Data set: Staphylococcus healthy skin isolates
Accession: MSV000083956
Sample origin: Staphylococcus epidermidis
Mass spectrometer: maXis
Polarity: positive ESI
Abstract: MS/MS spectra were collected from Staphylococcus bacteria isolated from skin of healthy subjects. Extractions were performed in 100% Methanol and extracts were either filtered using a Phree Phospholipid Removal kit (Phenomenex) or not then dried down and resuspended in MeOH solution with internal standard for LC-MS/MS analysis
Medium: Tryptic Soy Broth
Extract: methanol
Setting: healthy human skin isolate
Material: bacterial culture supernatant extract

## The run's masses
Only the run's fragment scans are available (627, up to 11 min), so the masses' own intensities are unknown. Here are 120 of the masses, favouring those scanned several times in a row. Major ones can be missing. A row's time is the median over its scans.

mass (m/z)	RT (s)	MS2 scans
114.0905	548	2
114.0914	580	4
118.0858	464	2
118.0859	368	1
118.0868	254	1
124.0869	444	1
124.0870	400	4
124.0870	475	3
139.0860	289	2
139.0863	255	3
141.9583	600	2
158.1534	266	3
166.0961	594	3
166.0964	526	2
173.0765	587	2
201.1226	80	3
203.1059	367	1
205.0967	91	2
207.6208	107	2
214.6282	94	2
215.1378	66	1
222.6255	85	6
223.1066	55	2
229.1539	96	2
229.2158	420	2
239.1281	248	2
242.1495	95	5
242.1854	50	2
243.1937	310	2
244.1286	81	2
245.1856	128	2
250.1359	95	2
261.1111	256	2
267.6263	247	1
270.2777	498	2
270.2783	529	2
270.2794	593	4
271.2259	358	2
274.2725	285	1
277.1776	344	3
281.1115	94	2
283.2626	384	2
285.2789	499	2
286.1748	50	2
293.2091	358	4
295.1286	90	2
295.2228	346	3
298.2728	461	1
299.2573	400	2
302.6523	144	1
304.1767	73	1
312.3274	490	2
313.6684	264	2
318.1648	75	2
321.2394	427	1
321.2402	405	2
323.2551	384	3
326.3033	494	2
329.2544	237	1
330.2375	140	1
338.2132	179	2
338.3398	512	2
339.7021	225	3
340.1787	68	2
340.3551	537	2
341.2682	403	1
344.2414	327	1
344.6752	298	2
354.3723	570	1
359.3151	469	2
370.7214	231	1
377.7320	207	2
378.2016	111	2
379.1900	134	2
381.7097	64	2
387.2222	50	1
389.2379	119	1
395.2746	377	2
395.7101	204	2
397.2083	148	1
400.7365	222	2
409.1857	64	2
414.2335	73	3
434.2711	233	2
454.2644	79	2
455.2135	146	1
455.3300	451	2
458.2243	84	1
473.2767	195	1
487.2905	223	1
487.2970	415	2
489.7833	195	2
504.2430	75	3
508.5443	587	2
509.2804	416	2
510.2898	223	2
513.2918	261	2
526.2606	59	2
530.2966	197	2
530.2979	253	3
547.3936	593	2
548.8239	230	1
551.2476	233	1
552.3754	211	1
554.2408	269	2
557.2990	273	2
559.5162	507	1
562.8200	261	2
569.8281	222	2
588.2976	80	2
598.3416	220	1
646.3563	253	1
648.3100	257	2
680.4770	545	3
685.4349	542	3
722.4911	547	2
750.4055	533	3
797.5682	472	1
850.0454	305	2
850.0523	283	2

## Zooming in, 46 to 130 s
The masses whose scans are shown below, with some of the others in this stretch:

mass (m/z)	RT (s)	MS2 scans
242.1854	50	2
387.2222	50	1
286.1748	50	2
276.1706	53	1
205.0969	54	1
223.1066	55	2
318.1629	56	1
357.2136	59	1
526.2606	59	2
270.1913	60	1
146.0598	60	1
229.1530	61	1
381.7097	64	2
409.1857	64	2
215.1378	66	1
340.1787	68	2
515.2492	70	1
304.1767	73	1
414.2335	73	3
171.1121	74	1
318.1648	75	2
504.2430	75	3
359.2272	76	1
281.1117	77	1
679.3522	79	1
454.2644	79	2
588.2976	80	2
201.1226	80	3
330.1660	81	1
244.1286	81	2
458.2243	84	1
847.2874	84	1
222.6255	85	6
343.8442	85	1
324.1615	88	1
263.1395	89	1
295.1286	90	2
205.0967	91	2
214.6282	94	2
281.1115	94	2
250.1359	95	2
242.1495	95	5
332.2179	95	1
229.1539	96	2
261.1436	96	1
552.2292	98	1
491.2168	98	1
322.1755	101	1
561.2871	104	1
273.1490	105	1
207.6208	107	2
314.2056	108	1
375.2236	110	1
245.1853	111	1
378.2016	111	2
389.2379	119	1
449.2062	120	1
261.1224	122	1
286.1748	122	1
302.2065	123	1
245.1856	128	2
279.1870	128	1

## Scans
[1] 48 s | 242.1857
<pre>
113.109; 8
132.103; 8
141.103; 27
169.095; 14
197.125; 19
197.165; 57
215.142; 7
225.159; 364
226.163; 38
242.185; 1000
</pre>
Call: Likely formula C12H23N3O2 ([M+H]+, ion C12H24N3O2+). Estimated probability 0.73.
Chance of each structure for C12H23N3O2 [M+H]+: 3-(4-aminobutyl)-6-(2-methylpropyl)piperazine-2,5-dione, CC(C)CC1NC(=O)C(CCCCN)NC1=O (40%); 3-(4-aminobutyl)-6-[(2S)-butan-2-yl]piperazine-2,5-dione, CCC(C)C1NC(=O)C(CCCCN)NC1=O (in silico) (10%); none of these (50%)

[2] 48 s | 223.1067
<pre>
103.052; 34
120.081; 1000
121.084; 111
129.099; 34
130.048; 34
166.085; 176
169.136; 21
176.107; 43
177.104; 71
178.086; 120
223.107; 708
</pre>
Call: Likely Glycyl-phenylalanine, NCC(=O)NC(Cc1ccccc1)C(=O)O or a close isomer (C11H14N2O3, [M+H]+). Estimated probability 0.89. Class: Carboxylic acids and derivatives.

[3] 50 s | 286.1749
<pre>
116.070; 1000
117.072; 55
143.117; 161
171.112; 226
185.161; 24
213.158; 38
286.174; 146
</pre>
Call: Likely formula C13H23N3O4 ([M+H]+, ion C13H24N3O4+). A better scan would help confirm this. Estimated probability 0.73.
Chance of each structure for C13H23N3O4 [M+H]+: Gly-Ile-Pro, CCC(C)C(NC(=O)CN)C(=O)N1CCCC1C(=O)O (10%); Ala-Val-Pro, CC(N)C(=O)NC(C(=O)N1CCCC1C(=O)O)C(C)C (9%); Val-Ala-Pro, CC(NC(=O)C(N)C(C)C)C(=O)N1CCCC1C(=O)O (8%); Gly-Leu-Pro, CC(C)CC(NC(=O)CN)C(=O)N1CCCC1C(=O)O (7%); none of these (66%)

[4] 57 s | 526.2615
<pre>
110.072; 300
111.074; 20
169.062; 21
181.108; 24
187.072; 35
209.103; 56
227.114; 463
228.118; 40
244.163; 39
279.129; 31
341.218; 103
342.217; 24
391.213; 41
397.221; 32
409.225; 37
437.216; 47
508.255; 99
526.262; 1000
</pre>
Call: Tentatively CC(C)CC(NC(=O)CNC(=O)C(N)CCC(=O)O)C(=O)NC(Cc1cnc[nH]1)C(=O)NC(C)C(=O)O or a related isomer (C22H35N7O8, [M+H]+). Estimated probability 0.51. Class: Polypeptides. A better scan would help confirm this.
Chance of each structure for C22H35N7O8 [M+H]+: CC(C)CC(NC(=O)CNC(=O)C(N)CCC(=O)O)C(=O)NC(Cc1cnc[nH]1)C(=O)NC(C)C(=O)O (22%); CCC(C)C(NC(=O)CNC(=O)C(N)CCC(=O)O)C(=O)NC(Cc1cnc[nH]1)C(=O)NC(C)C(=O)O (in silico) (3%); none of these (75%)

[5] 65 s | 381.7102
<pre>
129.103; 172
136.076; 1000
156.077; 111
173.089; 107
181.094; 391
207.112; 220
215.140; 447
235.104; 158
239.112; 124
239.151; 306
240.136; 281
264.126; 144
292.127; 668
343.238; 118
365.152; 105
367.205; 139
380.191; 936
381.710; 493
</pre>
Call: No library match. No formula scored well.

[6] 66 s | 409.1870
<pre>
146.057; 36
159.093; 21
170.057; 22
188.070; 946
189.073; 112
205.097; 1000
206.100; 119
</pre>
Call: Assigned product ions: 205.097 C11H13N2O2+, 188.070 C11H10NO2+. Composition C22H25N4O4+; not identified further. Estimated probability 0.99. Class: Indoles and derivatives.

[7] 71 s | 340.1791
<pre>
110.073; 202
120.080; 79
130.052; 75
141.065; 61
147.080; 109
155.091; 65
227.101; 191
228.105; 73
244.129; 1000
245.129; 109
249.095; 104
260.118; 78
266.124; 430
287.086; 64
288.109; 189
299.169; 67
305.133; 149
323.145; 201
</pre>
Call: Tentatively Alogliptin, Cn1c(=O)cc(N2CCCC(N)C2)n(Cc2ccccc2C#N)c1=O or a related isomer (C18H21N5O2, [M+H]+). A better scan would help confirm this. Estimated probability 0.57.
Chance of each structure for C18H21N5O2 [M+H]+: Alogliptin, Cn1c(=O)cc(N2CCCC(N)C2)n(Cc2ccccc2C#N)c1=O (31%); none of these (69%)

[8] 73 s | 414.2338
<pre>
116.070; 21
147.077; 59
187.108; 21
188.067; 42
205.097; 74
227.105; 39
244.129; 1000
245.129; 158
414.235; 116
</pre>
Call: Peaks explained: 244.129 C10H18N3O4+, 205.097 C11H13N2O2+. Likely formula C18H31N5O6 ([M+H]+, ion C18H32N5O6+). Estimated probability 0.98. Class: Polypeptides.
Chance of each structure for C18H31N5O6 [M+H]+: CC(N)C(=O)NC(C(=O)N1CCCC1C(=O)NC(CCC(N)=O)C(=O)O)C(C)C (in silico) (6%); CCC(C)C(NC(=O)CN)C(=O)N1CCCC1C(=O)NC(CCC(N)=O)C(=O)O (in silico) (6%); CC(C)CC(NC(=O)CN)C(=O)N1CCCC1C(=O)NC(CCC(N)=O)C(=O)O (in silico) (4%); none of these (84%)

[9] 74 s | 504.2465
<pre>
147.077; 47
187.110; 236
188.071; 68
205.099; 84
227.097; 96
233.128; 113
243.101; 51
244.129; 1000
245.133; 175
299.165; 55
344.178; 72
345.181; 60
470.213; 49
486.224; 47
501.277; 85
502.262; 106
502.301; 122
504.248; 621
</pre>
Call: Likely formula C24H33N5O7 ([M+H]+, ion C24H34N5O7+). Estimated probability 0.90.
Chance of each structure for C24H33N5O7 [M+H]+: NC(=O)CCC(NC(=O)C1CCCN1C(=O)C(Cc1ccc(O)cc1)NC(=O)C1CCCN1)C(=O)O (in silico) (16%); NC(=O)CCC(NC(=O)C1CCCN1C(=O)C1CCCN1C(=O)C(N)Cc1ccc(O)cc1)C(=O)O (in silico) (3%); none of these (81%)

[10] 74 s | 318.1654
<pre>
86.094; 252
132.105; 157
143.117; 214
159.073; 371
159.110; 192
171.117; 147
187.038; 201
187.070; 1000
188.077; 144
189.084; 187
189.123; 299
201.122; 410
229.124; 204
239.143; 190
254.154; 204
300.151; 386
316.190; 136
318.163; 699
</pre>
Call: Ion formula probably C13H24N3O6+. A better scan would help confirm this.

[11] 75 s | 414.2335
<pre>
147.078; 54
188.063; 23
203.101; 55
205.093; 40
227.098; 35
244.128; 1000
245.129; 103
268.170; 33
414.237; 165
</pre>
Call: Likely formula C18H31N5O6 ([M+H]+, ion C18H32N5O6+). Estimated probability 0.98. Class: Polypeptides.
Chance of each structure for C18H31N5O6 [M+H]+: CC(N)C(=O)NC(C(=O)N1CCCC1C(=O)NC(CCC(N)=O)C(=O)O)C(C)C (in silico) (6%); CCC(C)C(NC(=O)CN)C(=O)N1CCCC1C(=O)NC(CCC(N)=O)C(=O)O (in silico) (6%); CC(C)CC(NC(=O)CN)C(=O)N1CCCC1C(=O)NC(CCC(N)=O)C(=O)O (in silico) (4%); none of these (84%)

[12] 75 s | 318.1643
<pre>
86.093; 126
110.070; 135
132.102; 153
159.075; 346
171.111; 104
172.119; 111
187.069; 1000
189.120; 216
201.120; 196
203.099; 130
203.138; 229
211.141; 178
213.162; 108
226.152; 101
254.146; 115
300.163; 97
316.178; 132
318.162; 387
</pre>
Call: Ion formula probably C13H24N3O6+. A better scan would help confirm this. Estimated probability 0.77.
Chance of each structure for C13H23N3O6 [M+H]+: Glu-Gly-Ile, CCC(C)C(NC(=O)CNC(=O)C(N)CCC(=O)O)C(=O)O (12%); Glu-Gly-Leu, CC(C)CC(NC(=O)CNC(=O)C(N)CCC(=O)O)C(=O)O (4%); none of these (84%)

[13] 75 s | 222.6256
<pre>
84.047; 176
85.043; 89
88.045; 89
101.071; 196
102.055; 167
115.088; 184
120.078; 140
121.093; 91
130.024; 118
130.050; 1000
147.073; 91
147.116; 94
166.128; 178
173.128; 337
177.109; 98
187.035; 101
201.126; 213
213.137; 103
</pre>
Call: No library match. No formula scored well.

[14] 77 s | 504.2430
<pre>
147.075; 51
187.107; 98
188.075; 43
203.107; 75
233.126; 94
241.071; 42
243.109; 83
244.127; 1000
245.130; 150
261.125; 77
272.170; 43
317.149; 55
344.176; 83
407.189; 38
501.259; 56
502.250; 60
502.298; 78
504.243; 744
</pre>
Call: Likely formula C24H33N5O7 ([M+H]+, ion C24H34N5O7+). A better scan would help confirm this. Estimated probability 0.89.
Chance of each structure for C24H33N5O7 [M+H]+: NC(=O)CCC(NC(=O)C1CCCN1C(=O)C(Cc1ccc(O)cc1)NC(=O)C1CCCN1)C(=O)O (in silico) (13%); none of these (87%)

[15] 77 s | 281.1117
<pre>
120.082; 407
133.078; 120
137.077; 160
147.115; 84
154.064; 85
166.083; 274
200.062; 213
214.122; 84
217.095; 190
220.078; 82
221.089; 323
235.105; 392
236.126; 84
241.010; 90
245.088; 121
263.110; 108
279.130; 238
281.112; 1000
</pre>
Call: Tentatively Asp-Phe, NC(CC(=O)O)C(=O)NC(Cc1ccccc1)C(=O)O or a related isomer (C13H16N2O5, [M+H]+).

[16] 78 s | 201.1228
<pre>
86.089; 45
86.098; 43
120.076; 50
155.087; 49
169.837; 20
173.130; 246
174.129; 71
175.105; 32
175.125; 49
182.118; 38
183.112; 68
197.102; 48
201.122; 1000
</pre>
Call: Composition C9H17N2O3+; not identified further. A better scan would help confirm this.

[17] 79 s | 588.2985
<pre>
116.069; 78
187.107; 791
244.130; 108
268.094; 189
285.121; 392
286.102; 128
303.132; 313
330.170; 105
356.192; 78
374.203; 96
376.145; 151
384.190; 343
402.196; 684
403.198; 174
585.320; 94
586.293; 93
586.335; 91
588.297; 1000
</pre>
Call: Ion formula probably C24H42N7O10+. Estimated probability 0.78.

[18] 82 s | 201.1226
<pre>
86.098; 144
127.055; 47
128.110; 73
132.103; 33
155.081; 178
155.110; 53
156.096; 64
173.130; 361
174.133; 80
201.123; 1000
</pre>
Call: Composition C9H17N2O3+; not identified further. A better scan would help confirm this.

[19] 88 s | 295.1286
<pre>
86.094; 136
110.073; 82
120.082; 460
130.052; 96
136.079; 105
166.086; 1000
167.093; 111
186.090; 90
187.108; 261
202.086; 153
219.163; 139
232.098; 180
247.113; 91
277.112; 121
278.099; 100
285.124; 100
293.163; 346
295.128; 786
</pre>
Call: Peaks explained: 187.108 C8H15N2O3+, 166.086 C9H12NO2+, 120.082 C8H10N+. Tentatively Glutamylphenylalanine, NC(CCC(=O)NC(Cc1ccccc1)C(=O)O)C(=O)O (C14H18N2O5, [M+H]+). Estimated probability 0.58. Class: Carboxylic acids and derivatives.
Chance of each structure for C14H18N2O5 [M+H]+: Glutamylphenylalanine, NC(CCC(=O)NC(Cc1ccccc1)C(=O)O)C(=O)O (58%); none of these (42%)

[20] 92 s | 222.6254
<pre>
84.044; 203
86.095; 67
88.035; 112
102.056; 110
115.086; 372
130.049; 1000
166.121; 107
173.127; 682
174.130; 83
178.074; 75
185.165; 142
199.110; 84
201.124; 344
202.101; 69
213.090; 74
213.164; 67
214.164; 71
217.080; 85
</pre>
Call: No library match. No formula scored well.

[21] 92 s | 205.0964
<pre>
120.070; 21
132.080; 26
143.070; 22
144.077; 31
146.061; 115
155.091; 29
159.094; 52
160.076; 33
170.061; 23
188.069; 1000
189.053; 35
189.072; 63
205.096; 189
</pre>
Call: C11H12N2O2, seen as [M+H]+. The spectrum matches Tryptophan, NC(Cc1c[nH]c2ccccc12)C(=O)O (MSI level 2). Could also be O=C(O)CNCc1c[nH]c2ccccc12.

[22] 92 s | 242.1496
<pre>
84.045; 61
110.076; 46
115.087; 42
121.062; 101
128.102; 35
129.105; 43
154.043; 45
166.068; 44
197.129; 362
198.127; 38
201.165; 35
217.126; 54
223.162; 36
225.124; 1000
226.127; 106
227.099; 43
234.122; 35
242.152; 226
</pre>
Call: Ion formula probably C11H20N3O3+. A better scan would help confirm this. Estimated probability 0.84.

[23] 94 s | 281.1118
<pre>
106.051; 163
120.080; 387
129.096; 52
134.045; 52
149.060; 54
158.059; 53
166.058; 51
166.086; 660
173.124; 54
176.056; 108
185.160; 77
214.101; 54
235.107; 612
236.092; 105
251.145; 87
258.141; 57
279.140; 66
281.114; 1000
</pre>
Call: Likely formula C13H16N2O5 ([M+H]+, ion C13H17N2O5+). Estimated probability 0.95. Class: Carboxylic acids and derivatives.
Chance of each structure for C13H16N2O5 [M+H]+: Asp-Phe, NC(CC(=O)O)C(=O)NC(Cc1ccccc1)C(=O)O (26%); beta-aspartyl-phenylalanine, NC(CC(=O)NC(Cc1ccccc1)C(=O)O)C(=O)O (14%); H-phe-asp-oh, NC(Cc1ccccc1)C(=O)NC(CC(=O)O)C(=O)O (5%); none of these (55%)

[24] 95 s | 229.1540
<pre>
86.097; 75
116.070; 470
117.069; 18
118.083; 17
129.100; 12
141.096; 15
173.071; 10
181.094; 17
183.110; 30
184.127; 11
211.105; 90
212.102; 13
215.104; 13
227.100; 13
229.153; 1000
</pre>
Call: Likely formula C11H20N2O3 ([M+H]+, ion C11H21N2O3+). Estimated probability 0.90. Class: Carboxylic acids and derivatives. A better scan would help confirm this.
Chance of each structure for C11H20N2O3 [M+H]+: Leucylproline, CC(C)CC(N)C(=O)N1CCCC1C(=O)O (27%); H-Ile-Pro-OH, CCC(C)C(N)C(=O)N1CCCC1C(=O)O (14%); none of these (59%)

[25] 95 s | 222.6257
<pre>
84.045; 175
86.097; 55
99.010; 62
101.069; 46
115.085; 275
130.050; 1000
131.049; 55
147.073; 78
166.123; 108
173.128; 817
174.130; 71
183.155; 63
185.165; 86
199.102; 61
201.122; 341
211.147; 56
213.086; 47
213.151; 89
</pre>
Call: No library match. No formula scored well.

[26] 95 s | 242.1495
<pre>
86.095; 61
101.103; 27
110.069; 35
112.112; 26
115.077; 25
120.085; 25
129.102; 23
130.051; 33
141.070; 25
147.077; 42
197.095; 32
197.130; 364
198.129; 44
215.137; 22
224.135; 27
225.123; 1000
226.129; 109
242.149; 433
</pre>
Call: Tentatively CC(C)CC1NC(=O)C(CCC(N)=O)NC1=O or a related isomer (C11H19N3O3, [M+H]+). Estimated probability 0.70. Class: Carboxylic acids and derivatives.

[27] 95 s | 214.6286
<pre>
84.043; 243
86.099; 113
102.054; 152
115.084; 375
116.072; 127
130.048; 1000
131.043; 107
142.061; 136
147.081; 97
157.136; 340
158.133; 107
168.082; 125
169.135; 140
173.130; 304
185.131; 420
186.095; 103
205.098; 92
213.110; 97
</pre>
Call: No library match. No formula scored well.

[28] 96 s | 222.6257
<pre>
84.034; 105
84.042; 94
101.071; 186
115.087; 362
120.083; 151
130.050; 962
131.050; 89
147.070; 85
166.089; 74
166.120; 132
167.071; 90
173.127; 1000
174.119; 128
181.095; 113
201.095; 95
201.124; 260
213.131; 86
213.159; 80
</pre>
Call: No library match. No formula scored well.

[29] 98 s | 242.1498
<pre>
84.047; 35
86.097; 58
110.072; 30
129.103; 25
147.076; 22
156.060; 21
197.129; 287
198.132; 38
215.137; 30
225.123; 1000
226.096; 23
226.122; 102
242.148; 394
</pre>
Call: Assigned ions: 225.123 C11H17N2O3+, 197.129 C10H17N2O2+, 86.097 C5H12N+. Tentatively CC(C)CC1NC(=O)C(CCC(N)=O)NC1=O or a related isomer (C11H19N3O3, [M+H]+). Estimated probability 0.70. Class: Carboxylic acids and derivatives.

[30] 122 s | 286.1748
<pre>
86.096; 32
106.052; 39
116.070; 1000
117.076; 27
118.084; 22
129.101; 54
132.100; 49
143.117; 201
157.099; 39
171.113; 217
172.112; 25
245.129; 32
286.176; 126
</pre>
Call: Likely formula C13H23N3O4 ([M+H]+, ion C13H24N3O4+). Estimated probability 0.95.
Chance of each structure for C13H23N3O4 [M+H]+: Ala-Val-Pro, CC(N)C(=O)NC(C(=O)N1CCCC1C(=O)O)C(C)C (5%); CC(C)CC(N)C(=O)NCC(=O)N1CCCC1C(=O)O (5%); Gly-Leu-Pro, CC(C)CC(NC(=O)CN)C(=O)N1CCCC1C(=O)O (4%); none of these (86%)

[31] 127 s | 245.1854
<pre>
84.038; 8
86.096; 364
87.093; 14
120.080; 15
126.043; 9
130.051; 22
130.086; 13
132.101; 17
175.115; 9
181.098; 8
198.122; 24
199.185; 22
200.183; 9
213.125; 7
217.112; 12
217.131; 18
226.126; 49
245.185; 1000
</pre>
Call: Likely formula C12H24N2O3 ([M+H]+, ion C12H25N2O3+). Estimated probability 0.90. Class: Carboxylic acids and derivatives.

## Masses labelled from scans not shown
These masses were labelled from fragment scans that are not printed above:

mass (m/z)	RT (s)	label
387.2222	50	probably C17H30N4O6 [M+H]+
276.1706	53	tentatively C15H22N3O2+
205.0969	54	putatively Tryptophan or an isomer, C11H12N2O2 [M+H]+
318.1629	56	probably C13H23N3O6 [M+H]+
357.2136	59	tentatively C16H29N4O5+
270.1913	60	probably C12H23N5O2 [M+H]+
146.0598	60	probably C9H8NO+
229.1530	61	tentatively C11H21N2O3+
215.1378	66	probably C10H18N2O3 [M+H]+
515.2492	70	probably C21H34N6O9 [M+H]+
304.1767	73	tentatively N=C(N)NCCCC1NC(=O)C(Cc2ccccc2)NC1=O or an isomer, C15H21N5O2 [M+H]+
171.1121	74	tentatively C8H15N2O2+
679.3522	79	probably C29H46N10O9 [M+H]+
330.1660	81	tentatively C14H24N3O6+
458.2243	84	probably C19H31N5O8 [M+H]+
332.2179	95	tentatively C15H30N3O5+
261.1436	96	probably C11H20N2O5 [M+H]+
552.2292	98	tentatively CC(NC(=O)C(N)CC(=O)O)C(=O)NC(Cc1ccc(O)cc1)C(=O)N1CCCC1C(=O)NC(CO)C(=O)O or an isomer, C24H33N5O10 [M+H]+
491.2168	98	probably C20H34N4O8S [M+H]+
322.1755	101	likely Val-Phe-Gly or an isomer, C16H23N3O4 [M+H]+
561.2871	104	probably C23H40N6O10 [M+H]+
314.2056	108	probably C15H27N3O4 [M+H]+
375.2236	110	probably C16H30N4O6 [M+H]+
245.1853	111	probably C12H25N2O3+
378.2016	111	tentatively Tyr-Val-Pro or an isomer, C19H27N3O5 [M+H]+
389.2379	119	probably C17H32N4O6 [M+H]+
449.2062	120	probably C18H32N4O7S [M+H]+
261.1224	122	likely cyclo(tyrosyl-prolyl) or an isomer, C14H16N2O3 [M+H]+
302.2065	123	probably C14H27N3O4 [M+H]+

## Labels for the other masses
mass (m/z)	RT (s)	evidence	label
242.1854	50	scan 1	probably C12H23N3O2 [M+H]+
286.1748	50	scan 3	probably C13H23N3O4 [M+H]+
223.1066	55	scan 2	likely Glycyl-phenylalanine or an isomer, C11H14N2O3 [M+H]+
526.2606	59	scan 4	tentatively CC(C)CC(NC(=O)CNC(=O)C(N)CCC(=O)O)C(=O)NC(Cc1cnc[nH]1)C(=O)NC(C)C(=O)O or an isomer, C22H35N7O8 [M+H]+
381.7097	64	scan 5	unlabelled
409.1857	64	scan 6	C22H25N4O4+
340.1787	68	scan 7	tentatively Alogliptin or an isomer, C18H21N5O2 [M+H]+
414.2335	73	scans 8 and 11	probably C18H31N5O6 [M+H]+
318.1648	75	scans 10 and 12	tentatively C13H24N3O6+
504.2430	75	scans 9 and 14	probably C24H33N5O7 [M+H]+
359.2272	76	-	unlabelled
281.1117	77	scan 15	tentatively Asp-Phe or an isomer, C13H16N2O5 [M+H]+
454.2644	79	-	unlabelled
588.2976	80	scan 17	tentatively C24H42N7O10+
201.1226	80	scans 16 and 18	probably C9H17N2O3+
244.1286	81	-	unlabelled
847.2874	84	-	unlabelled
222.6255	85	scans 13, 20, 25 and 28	unlabelled
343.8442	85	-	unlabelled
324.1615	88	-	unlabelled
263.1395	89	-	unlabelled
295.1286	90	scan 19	tentatively Glutamylphenylalanine, C14H18N2O5 [M+H]+
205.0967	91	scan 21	putatively Tryptophan or an isomer, C11H12N2O2 [M+H]+
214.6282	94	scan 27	unlabelled
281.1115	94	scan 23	probably C13H16N2O5 [M+H]+
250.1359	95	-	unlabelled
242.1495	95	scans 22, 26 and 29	tentatively CC(C)CC1NC(=O)C(CCC(N)=O)NC1=O or an isomer, C11H19N3O3 [M+H]+
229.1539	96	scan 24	probably C11H20N2O3 [M+H]+
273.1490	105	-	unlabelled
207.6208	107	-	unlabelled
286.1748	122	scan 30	probably C13H23N3O4 [M+H]+
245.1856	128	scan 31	probably C12H24N2O3 [M+H]+
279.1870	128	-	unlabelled